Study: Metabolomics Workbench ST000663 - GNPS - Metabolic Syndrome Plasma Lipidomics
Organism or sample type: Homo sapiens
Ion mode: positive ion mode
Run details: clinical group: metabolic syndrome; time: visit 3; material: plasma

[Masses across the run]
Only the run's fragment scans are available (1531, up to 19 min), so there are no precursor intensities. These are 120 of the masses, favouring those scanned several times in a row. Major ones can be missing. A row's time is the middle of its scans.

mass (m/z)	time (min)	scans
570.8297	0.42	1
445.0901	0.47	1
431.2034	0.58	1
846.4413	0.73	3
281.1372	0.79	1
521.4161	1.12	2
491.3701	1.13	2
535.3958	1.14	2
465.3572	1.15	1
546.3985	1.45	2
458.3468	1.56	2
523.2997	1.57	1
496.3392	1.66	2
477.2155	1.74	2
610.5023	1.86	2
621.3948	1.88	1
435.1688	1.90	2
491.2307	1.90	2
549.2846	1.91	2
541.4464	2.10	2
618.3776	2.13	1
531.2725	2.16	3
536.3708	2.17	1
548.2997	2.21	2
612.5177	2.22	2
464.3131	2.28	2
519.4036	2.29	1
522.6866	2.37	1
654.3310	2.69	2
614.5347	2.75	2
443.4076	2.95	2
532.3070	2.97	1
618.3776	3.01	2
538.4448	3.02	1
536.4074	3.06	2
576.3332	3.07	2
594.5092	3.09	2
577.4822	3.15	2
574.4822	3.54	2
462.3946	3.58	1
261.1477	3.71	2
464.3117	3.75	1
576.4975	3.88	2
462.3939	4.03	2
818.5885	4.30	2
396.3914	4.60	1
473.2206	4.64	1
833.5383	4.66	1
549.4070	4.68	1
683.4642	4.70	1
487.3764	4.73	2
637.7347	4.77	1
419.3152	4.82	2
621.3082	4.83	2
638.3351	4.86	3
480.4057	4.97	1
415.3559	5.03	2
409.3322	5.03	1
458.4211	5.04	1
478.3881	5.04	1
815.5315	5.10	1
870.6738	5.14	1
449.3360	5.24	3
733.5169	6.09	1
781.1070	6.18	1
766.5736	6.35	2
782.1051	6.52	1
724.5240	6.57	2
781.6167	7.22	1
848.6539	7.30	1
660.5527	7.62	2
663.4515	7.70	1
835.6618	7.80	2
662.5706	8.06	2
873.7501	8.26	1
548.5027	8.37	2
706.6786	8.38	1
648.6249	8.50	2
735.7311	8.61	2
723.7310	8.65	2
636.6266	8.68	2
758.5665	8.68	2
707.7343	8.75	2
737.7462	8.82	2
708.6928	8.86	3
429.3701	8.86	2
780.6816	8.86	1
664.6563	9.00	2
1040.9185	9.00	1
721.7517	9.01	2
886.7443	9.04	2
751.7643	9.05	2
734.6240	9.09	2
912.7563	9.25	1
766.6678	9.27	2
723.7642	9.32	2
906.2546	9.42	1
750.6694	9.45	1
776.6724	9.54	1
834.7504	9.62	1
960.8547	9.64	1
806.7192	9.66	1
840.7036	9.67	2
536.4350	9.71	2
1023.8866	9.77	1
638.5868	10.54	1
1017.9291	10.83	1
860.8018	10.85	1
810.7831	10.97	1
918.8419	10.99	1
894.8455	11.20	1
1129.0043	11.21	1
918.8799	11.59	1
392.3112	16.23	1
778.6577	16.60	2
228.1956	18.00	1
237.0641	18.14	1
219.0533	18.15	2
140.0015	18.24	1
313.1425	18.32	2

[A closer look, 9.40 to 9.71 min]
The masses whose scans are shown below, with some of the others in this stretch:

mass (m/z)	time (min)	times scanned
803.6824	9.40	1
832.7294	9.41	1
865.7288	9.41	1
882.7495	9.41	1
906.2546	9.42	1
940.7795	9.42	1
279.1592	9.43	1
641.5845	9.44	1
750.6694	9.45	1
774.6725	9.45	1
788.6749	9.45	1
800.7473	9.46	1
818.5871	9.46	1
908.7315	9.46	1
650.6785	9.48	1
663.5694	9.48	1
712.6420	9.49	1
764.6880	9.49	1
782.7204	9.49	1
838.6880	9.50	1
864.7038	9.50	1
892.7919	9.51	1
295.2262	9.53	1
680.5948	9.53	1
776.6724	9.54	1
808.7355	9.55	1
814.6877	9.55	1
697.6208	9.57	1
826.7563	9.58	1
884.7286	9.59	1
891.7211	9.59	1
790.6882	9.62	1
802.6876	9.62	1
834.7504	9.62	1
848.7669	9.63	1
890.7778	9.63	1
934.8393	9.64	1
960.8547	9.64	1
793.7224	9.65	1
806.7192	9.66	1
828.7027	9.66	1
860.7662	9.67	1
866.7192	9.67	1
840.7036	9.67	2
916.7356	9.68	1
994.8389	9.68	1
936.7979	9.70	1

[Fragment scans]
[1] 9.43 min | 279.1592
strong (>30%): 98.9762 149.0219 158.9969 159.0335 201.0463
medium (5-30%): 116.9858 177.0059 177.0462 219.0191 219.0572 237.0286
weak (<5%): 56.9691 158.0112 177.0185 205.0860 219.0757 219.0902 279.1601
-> Likely calcium adduct ion: CaC10H27N2O4+. Estimated probability 0.73.

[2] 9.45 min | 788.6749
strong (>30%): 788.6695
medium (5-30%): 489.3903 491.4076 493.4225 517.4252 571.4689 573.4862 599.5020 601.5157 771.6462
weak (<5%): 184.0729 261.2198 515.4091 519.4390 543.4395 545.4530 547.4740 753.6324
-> Lipid: TG 46:4 (C49H86O6, [M+NH4]+).
Peaks: 261.2198 C18H29O+; 491.4076 C31H55O4+; 493.4225 C31H57O4+; 515.4091 C33H55O4+; 517.4252 C33H57O4+; 519.4390 C33H59O4+; 543.4395 C35H59O4+; 545.4530 C35H61O4+; 547.4740 C35H63O4+; 571.4689 C37H63O4+; 573.4862 C37H65O4+; 599.5020 C39H67O4+; 601.5157 C39H69O4+; 771.6462 C49H87O6+ loss of NH3; 788.6695 C49H90NO6+ precursor

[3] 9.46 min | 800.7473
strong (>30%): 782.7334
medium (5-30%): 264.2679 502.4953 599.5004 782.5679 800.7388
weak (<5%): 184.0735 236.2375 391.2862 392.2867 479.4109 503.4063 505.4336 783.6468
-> C52H98NO4+; most likely C52H97NO4 as [M+H]+. No structure assigned. Estimated probability 0.89.
Peaks: 264.2679 C18H34N+; 502.4953 C34H64NO+; 782.7334 C52H96NO3+ loss of H2O
Candidates for C52H97NO4 [M+H]+, with the chance of each: CCCCCC=CCC=CCCCCCCCC(=O)OCC(NC(=O)CCCCCCCCCCCCCCC)C(O)C=CCCCCCCCCCCCCC (in silico) 0.18; none of these 0.82

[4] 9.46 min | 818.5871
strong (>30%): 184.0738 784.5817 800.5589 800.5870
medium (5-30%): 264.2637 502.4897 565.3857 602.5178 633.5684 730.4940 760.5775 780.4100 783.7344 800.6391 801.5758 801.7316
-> C44H85NO10P+; most likely C44H84NO10P as [M+H]+. No structure assigned. Estimated probability 0.70. Class: Glycerophospholipids.
Peaks: 184.0738 C5H15NO4P+; 565.3857 C29H58O8P+; 602.5178 C38H68NO4+; 633.5684 C37H77O7+; 800.5589 C44H81O10P+•; 800.5870 C44H83NO9P+ loss of H2O

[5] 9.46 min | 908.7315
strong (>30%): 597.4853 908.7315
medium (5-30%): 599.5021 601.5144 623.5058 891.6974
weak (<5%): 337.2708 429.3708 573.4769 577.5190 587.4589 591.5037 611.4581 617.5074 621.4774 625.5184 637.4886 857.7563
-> C57H98NO7+; most likely C57H94O7 as [M+NH4]+. No structure assigned. Estimated probability 0.93. Class: Glycerolipids.
Peaks: 429.3708 C29H49O2+; 577.5190 C37H69O4+; 587.4589 C36H61NO5+•; 597.4853 C39H65O4+; 599.5021 C39H67O4+; 623.5058 C41H67O4+; 625.5184 C41H69O4+; 908.7315 C57H98NO7+ precursor

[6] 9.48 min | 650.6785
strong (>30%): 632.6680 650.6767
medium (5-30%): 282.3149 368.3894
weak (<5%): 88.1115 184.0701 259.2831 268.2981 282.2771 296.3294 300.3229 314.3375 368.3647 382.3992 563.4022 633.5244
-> C43H88NO2+; most likely C43H87NO2 as [M+H]+. No structure assigned. Estimated probability 0.93. Class: Sphingolipids.
Peaks: 282.3149 C19H40N+; 296.3294 C20H42N+; 368.3894 C24H50NO+; 632.6680 C43H86NO+ loss of H2O; 650.6767 C43H88NO2+ precursor
Candidates for C43H87NO2 [M+H]+, with the chance of each: CCCCCCCCCCCCCCCCCCCCCCCC(=O)NC(CC)C(O)CCCCCCCCCCCCCCC (in silico) 0.08; CCCCCCCCCCCCCCCCCCCCCCCC(=O)NC(C)C(O)CCCCCCCCCCCCCCCC (in silico) 0.07; none of these 0.85

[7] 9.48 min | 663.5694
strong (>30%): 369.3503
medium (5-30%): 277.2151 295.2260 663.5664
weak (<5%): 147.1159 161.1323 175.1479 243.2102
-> C45H75O3+; most likely C45H74O3 as [M+H]+. No structure assigned. Estimated probability 1.00. Class: Steroids and steroid derivatives.
Peaks: 277.2151 C18H29O2+; 295.2260 C18H31O3+; 369.3503 C27H45+; 663.5664 C45H75O3+ precursor
Candidates for C45H74O3 [M+H]+, with the chance of each: CCCCCc1oc(CCCCCCC(=O)OC2CCC3(C)C(=CCC4C3CCC3(C)C(C(C)CCCC(C)C)CCC43)C2)c(C)c1C 0.14; none of these 0.86

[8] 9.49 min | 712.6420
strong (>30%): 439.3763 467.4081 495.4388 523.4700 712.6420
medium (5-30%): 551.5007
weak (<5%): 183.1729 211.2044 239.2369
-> Lipid: TG 40:0 (C43H82O6, [M+NH4]+).
Peaks: 439.3763 C27H51O4+; 467.4081 C29H55O4+; 495.4388 C31H59O4+; 523.4700 C33H63O4+; 551.5007 C35H67O4+; 712.6420 C43H86NO6+ precursor

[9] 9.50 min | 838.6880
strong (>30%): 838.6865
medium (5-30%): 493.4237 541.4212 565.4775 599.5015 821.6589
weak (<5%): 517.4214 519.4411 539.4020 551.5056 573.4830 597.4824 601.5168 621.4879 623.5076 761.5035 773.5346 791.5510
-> The ion is C53H92NO6+. Estimated probability 0.97. Class: Glycerolipids.
Peaks: 493.4237 C31H57O4+; 519.4411 C33H59O4+; 551.5056 C35H67O4+; 599.5015 C39H67O4+; 601.5168 C39H69O4+; 621.4879 C41H65O4+; 623.5076 C41H67O4+; 838.6865 C53H92NO6+ precursor

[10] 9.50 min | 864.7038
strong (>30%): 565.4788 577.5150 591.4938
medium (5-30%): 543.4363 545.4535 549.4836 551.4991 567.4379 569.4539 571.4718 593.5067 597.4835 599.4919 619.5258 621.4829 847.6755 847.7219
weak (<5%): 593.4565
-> The ion is C55H94NO6+. A better scan would help confirm this.

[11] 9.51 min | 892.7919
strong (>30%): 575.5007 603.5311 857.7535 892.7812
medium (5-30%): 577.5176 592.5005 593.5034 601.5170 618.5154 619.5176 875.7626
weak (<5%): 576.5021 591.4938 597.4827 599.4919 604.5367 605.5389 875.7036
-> The ion is C55H106NO7+. Estimated probability 0.99. Class: Glycerolipids.
Peaks: 575.5007 C37H67O4+; 577.5176 C37H69O4+; 593.5034 C36H67NO5+•; 599.4919 C35H67O7+; 603.5311 C39H71O4+; 619.5176 C38H69NO5+•

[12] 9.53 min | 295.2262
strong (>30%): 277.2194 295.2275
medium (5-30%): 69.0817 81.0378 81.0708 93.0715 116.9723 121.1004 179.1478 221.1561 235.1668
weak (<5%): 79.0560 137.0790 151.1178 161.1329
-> The ion is C18H31O3+. A better scan would help confirm this.

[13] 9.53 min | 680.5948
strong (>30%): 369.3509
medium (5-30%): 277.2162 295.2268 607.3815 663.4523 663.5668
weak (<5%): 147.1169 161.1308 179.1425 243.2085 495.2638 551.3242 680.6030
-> Comes out with scan 7, and the two masses fit one molecule, C45H74O3, as [M+H]+ there and [M+NH4]+ here. That would make the ion C45H78NO3+.
Peaks: 277.2162 C18H29O2+; 295.2268 C18H31O3+; 369.3509 C27H45+; 663.5668 C45H75O3+ loss of NH3; 680.6030 C45H78NO3+ precursor
Candidates for C45H74O3 [M+NH4]+, with the chance of each: CCCCCc1oc(CCCCCCC(=O)OC2CCC3(C)C(=CCC4C3CCC3(C)C(C(C)CCCC(C)C)CCC43)C2)c(C)c1C 0.14; CCCc1oc(CCCCCCCCC(=O)OC2CCC3(C)C(=CCC4C3CCC3(C)C(C(C)CCCC(C)C)CCC43)C2)c(C)c1C 0.10; none of these 0.76

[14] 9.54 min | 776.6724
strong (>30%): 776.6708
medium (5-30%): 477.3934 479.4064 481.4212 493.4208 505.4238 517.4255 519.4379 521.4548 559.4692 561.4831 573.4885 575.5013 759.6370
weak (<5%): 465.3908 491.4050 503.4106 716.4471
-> Lipid: TG 45:3 (C48H86O6, [M+NH4]+).
Peaks: 465.3908 C29H53O4+; 477.3934 C30H53O4+; 479.4064 C30H55O4+; 503.4106 C32H55O4+; 505.4238 C32H57O4+; 517.4255 C33H57O4+; 519.4379 C33H59O4+; 521.4548 C33H61O4+; 559.4692 C36H63O4+; 573.4885 C37H65O4+; 575.5013 C37H67O4+; 776.6708 C48H90NO6+ precursor

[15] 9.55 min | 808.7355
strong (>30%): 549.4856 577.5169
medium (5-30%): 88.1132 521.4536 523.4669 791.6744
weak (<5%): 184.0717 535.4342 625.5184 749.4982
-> The ion is C50H98NO6+. Estimated probability 0.96.
Peaks: 521.4536 C33H61O4+; 549.4856 C35H65O4+; 577.5169 C37H69O4+

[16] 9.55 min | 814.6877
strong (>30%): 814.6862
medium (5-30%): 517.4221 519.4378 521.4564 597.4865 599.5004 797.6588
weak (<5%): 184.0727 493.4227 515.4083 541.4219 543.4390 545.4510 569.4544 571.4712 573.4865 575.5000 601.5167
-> The ion is C51H92NO6+. Estimated probability 0.97.
Peaks: 493.4227 C31H57O4+; 515.4083 C33H55O4+; 517.4221 C33H57O4+; 519.4378 C33H59O4+; 521.4564 C33H61O4+; 541.4219 C35H57O4+; 543.4390 C35H59O4+; 569.4544 C37H61O4+; 571.4712 C37H63O4+; 573.4865 C37H65O4+; 575.5000 C37H67O4+; 597.4865 C39H65O4+; 599.5004 C39H67O4+; 601.5167 C39H69O4+; 814.6862 C51H92NO6+ precursor

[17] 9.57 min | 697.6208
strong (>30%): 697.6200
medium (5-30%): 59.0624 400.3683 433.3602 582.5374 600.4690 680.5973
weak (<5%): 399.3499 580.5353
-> Best ion formula, uncertain: C45H81N2O3+. Another ion of the same compound would help confirm this. Estimated probability 0.86.
Peaks: 580.5353 C39H68N2O+•; 582.5374 C40H70O2+•; 680.5973 C45H78NO3+ loss of NH3; 697.6200 C45H81N2O3+ precursor

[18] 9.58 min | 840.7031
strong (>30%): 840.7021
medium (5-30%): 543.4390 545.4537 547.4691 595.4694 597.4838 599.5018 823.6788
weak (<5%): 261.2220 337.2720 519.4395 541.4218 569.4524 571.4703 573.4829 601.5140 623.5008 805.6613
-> [M+NH4]+ of TG 50:6, C53H90O6 (rule-based lipid annotation). Only the total of carbons and double bonds is known.
Peaks: 261.2220 C18H29O+; 519.4395 C33H59O4+; 541.4218 C35H57O4+; 543.4390 C35H59O4+; 545.4537 C35H61O4+; 547.4691 C35H63O4+; 571.4703 C37H63O4+; 595.4694 C39H63O4+; 597.4838 C39H65O4+; 599.5018 C39H67O4+; 623.5008 C41H67O4+; 823.6788 C53H91O6+ loss of NH3; 840.7021 C53H94NO6+ precursor

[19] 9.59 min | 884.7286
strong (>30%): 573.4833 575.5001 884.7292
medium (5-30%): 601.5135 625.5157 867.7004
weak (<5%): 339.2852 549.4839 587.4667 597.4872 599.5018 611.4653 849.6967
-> Best ion formula, uncertain: C55H98NO7+.
Peaks: 575.5001 C37H67O4+; 625.5157 C41H69O4+; 884.7292 C55H98NO7+ precursor

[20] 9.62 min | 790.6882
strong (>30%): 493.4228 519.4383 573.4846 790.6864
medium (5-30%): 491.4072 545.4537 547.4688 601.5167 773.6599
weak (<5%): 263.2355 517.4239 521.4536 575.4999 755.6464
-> triacylglycerol; TG 46:3; C49H88O6; [M+NH4]+.
Peaks: 491.4072 C31H55O4+; 493.4228 C31H57O4+; 519.4383 C33H59O4+; 545.4537 C35H61O4+; 547.4688 C35H63O4+; 573.4846 C37H65O4+; 575.4999 C37H67O4+; 601.5167 C39H69O4+; 790.6864 C49H92NO6+ precursor

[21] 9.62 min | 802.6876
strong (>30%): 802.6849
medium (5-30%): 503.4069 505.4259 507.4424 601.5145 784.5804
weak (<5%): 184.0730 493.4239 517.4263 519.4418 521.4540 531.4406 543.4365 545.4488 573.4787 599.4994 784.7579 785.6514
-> Level 3: TG 47:4 | C50H88O6 | [M+NH4]+.
Peaks: 493.4239 C31H57O4+; 503.4069 C32H55O4+; 505.4259 C32H57O4+; 507.4424 C32H59O4+; 517.4263 C33H57O4+; 519.4418 C33H59O4+; 521.4540 C33H61O4+; 531.4406 C34H59O4+; 573.4787 C36H63NO4+•; 802.6849 C50H92NO6+ precursor

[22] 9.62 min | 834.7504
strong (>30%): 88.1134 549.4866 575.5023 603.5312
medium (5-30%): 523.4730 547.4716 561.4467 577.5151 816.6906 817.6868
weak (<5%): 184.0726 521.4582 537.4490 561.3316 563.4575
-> The ion is C52H100NO6+. Estimated probability 0.92.
Peaks: 521.4582 C33H61O4+; 523.4730 C33H63O4+; 547.4716 C35H63O4+; 549.4866 C35H65O4+; 575.5023 C37H67O4+; 603.5312 C39H71O4+

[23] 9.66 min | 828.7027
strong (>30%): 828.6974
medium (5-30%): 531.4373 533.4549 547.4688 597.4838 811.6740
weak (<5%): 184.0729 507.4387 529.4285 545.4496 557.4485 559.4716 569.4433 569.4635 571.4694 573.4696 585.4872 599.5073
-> Formula only (level 4): ion C52H94NO6+; adduct uncertain.
Peaks: 507.4387 C32H59O4+; 529.4285 C34H57O4+; 531.4373 C34H59O4+; 533.4549 C34H61O4+; 547.4688 C35H63O4+; 557.4485 C35H59NO4+•; 559.4716 C36H63O4+; 569.4433 C36H59NO4+•; 571.4694 C37H63O4+; 585.4872 C38H65O4+; 597.4838 C39H65O4+; 599.5073 C39H67O4+

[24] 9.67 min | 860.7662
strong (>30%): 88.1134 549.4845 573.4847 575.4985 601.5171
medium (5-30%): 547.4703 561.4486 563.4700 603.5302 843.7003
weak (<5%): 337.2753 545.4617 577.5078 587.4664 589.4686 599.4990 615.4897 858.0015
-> The ion is C54H102NO6+. Estimated probability 0.99. Class: Glycerolipids.
Peaks: 547.4703 C35H63O4+; 549.4845 C35H65O4+; 561.4486 C35H61O5+; 563.4700 C35H63O5+; 573.4847 C37H65O4+; 601.5171 C39H69O4+

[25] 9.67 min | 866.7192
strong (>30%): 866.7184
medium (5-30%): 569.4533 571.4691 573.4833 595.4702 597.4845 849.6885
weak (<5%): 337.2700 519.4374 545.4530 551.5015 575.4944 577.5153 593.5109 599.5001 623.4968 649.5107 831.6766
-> The ion is C55H96NO6+. Estimated probability 0.99.
Peaks: 519.4374 C33H59O4+; 545.4530 C35H61O4+; 551.5015 C35H67O4+; 569.4533 C37H61O4+; 571.4691 C37H63O4+; 577.5153 C37H69O4+; 593.5109 C37H69O5+; 595.4702 C39H63O4+; 597.4845 C39H65O4+; 599.5001 C39H67O4+; 866.7184 C55H96NO6+ precursor

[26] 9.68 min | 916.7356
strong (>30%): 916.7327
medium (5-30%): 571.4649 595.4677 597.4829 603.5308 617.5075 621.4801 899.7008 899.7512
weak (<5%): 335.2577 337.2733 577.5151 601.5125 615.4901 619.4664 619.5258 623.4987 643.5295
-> The ion is C59H98NO6+. A better scan would help confirm this.

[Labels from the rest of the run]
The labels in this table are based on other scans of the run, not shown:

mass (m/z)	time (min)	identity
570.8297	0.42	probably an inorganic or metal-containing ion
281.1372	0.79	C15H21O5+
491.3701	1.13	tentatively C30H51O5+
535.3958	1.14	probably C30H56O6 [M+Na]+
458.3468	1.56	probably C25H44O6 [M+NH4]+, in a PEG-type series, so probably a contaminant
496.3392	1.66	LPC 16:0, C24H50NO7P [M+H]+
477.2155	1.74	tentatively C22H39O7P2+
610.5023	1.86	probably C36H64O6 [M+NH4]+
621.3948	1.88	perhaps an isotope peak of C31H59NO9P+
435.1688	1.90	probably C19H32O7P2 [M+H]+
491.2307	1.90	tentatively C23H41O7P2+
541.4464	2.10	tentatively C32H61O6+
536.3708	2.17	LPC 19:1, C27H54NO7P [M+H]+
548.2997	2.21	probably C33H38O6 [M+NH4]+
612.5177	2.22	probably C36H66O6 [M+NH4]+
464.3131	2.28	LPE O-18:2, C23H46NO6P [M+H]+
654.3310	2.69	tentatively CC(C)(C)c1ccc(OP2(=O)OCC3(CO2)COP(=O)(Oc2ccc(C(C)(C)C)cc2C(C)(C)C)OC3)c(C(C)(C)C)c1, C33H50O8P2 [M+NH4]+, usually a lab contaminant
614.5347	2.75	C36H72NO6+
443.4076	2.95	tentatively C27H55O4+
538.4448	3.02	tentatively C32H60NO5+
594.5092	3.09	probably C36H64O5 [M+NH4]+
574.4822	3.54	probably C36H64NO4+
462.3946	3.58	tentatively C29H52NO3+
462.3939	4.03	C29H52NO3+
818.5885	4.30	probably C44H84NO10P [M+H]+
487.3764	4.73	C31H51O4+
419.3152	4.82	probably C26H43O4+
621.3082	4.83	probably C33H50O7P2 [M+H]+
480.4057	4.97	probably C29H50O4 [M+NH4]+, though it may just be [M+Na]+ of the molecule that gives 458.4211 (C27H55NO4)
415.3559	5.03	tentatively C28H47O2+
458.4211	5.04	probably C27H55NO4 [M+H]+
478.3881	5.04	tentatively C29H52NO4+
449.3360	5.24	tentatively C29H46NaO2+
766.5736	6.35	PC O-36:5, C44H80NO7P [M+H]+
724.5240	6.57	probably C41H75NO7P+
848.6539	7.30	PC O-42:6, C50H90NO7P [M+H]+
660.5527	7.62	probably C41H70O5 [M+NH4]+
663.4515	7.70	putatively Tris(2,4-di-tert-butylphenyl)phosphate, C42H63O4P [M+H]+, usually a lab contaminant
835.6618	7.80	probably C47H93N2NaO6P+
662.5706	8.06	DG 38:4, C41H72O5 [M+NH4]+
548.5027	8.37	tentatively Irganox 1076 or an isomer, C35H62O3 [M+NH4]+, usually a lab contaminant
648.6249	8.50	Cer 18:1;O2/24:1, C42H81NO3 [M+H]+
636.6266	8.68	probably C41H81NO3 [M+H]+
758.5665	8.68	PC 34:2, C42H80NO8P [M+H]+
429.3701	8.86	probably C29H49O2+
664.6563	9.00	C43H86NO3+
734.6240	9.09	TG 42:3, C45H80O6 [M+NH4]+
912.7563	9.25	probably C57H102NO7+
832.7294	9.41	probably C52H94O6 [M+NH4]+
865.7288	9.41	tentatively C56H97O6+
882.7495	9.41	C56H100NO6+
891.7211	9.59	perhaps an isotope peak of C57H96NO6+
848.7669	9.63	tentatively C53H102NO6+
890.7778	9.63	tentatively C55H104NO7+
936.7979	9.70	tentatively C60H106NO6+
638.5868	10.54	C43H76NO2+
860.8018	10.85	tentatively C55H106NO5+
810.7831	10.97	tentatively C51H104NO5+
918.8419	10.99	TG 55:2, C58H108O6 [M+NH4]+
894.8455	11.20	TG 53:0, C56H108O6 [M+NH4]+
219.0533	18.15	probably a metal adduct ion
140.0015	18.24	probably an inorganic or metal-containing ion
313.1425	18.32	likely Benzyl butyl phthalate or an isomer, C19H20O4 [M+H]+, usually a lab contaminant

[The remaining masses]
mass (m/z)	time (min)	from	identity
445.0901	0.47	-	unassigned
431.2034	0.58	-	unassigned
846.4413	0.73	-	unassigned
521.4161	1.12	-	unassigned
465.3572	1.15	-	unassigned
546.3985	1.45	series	probably an ethoxylated polymer, one of a series 44.026 Da apart in neutral mass
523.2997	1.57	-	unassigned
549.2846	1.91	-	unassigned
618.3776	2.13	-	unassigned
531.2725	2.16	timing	probably [M+H]+ of the molecule that gives 548.2997 (C33H38O6)
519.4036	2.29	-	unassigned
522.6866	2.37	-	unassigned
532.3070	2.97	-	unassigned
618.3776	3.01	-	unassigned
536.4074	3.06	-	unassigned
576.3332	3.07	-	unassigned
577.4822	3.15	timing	probably [M+H]+ of the molecule that gives 594.5092 (C36H64O5)
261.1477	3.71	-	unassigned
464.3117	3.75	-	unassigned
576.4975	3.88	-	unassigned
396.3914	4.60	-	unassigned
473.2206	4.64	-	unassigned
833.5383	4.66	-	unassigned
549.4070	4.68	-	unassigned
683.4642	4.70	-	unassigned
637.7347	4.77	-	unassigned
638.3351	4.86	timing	probably [M+NH4]+ of the molecule that gives 621.3082 (C33H50O7P2)
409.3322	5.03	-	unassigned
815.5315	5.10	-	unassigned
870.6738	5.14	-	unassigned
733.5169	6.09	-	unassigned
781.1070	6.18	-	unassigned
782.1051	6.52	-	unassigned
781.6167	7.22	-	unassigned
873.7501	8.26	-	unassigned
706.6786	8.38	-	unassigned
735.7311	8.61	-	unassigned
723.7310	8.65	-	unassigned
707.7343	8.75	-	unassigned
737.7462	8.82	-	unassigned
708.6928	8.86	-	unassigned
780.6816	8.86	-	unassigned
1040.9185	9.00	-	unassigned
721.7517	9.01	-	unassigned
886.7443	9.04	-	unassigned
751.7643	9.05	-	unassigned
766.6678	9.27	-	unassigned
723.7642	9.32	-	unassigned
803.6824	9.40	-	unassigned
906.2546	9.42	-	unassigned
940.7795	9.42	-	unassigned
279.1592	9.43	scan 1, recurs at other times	probably a calcium adduct ion (perhaps background, or a peak's tail)
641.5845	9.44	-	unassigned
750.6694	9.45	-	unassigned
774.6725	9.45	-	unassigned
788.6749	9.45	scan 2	TG 46:4, C49H86O6 [M+NH4]+
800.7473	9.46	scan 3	probably C52H97NO4 [M+H]+
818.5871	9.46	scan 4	probably C44H84NO10P [M+H]+
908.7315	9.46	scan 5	probably C57H94O7 [M+NH4]+
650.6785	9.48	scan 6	probably C43H87NO2 [M+H]+
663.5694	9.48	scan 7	probably C45H74O3 [M+H]+
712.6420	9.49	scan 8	TG 40:0, C43H82O6 [M+NH4]+
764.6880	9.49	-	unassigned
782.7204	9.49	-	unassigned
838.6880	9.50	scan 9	C53H92NO6+
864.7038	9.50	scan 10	probably C55H94NO6+
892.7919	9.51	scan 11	C55H106NO7+
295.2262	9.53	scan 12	probably C18H31O3+
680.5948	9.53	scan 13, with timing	probably [M+NH4]+ of the molecule that gives 663.5694 (C45H74O3)
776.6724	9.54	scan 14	TG 45:3, C48H86O6 [M+NH4]+
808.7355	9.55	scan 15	C50H98NO6+
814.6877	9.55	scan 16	C51H92NO6+
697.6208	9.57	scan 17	tentatively C45H81N2O3+
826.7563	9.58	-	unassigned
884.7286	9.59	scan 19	tentatively C55H98NO7+
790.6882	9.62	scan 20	TG 46:3, C49H88O6 [M+NH4]+
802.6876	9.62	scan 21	TG 47:4, C50H88O6 [M+NH4]+
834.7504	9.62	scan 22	C52H100NO6+
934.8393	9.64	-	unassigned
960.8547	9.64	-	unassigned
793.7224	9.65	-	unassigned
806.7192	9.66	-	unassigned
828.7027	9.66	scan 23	C52H94NO6+
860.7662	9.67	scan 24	C54H102NO6+
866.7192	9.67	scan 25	C55H96NO6+
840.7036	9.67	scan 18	TG 50:6, C53H90O6 [M+NH4]+
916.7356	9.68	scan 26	probably C59H98NO6+
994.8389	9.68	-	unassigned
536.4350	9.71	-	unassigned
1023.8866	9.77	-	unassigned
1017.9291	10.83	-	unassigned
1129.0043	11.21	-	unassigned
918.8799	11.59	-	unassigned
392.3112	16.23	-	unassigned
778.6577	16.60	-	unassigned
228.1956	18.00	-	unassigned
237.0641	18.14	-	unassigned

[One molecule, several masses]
- At 2.21 min, 2 masses probably come from one molecule, C33H38O6: 548.2997 [M+NH4]+ and 531.2725 [M+H]+.
- At 3.09 min, 2 masses probably come from one molecule, C36H64O5: 594.5092 [M+NH4]+ and 577.4822 [M+H]+.
- At 4.83 min, 2 masses probably come from one molecule, C33H50O7P2: 621.3082 [M+H]+ and 638.3351 [M+NH4]+.
- At 9.48 min, 2 masses probably come from one molecule, C45H74O3: 663.5694 [M+H]+ and 680.5948 [M+NH4]+.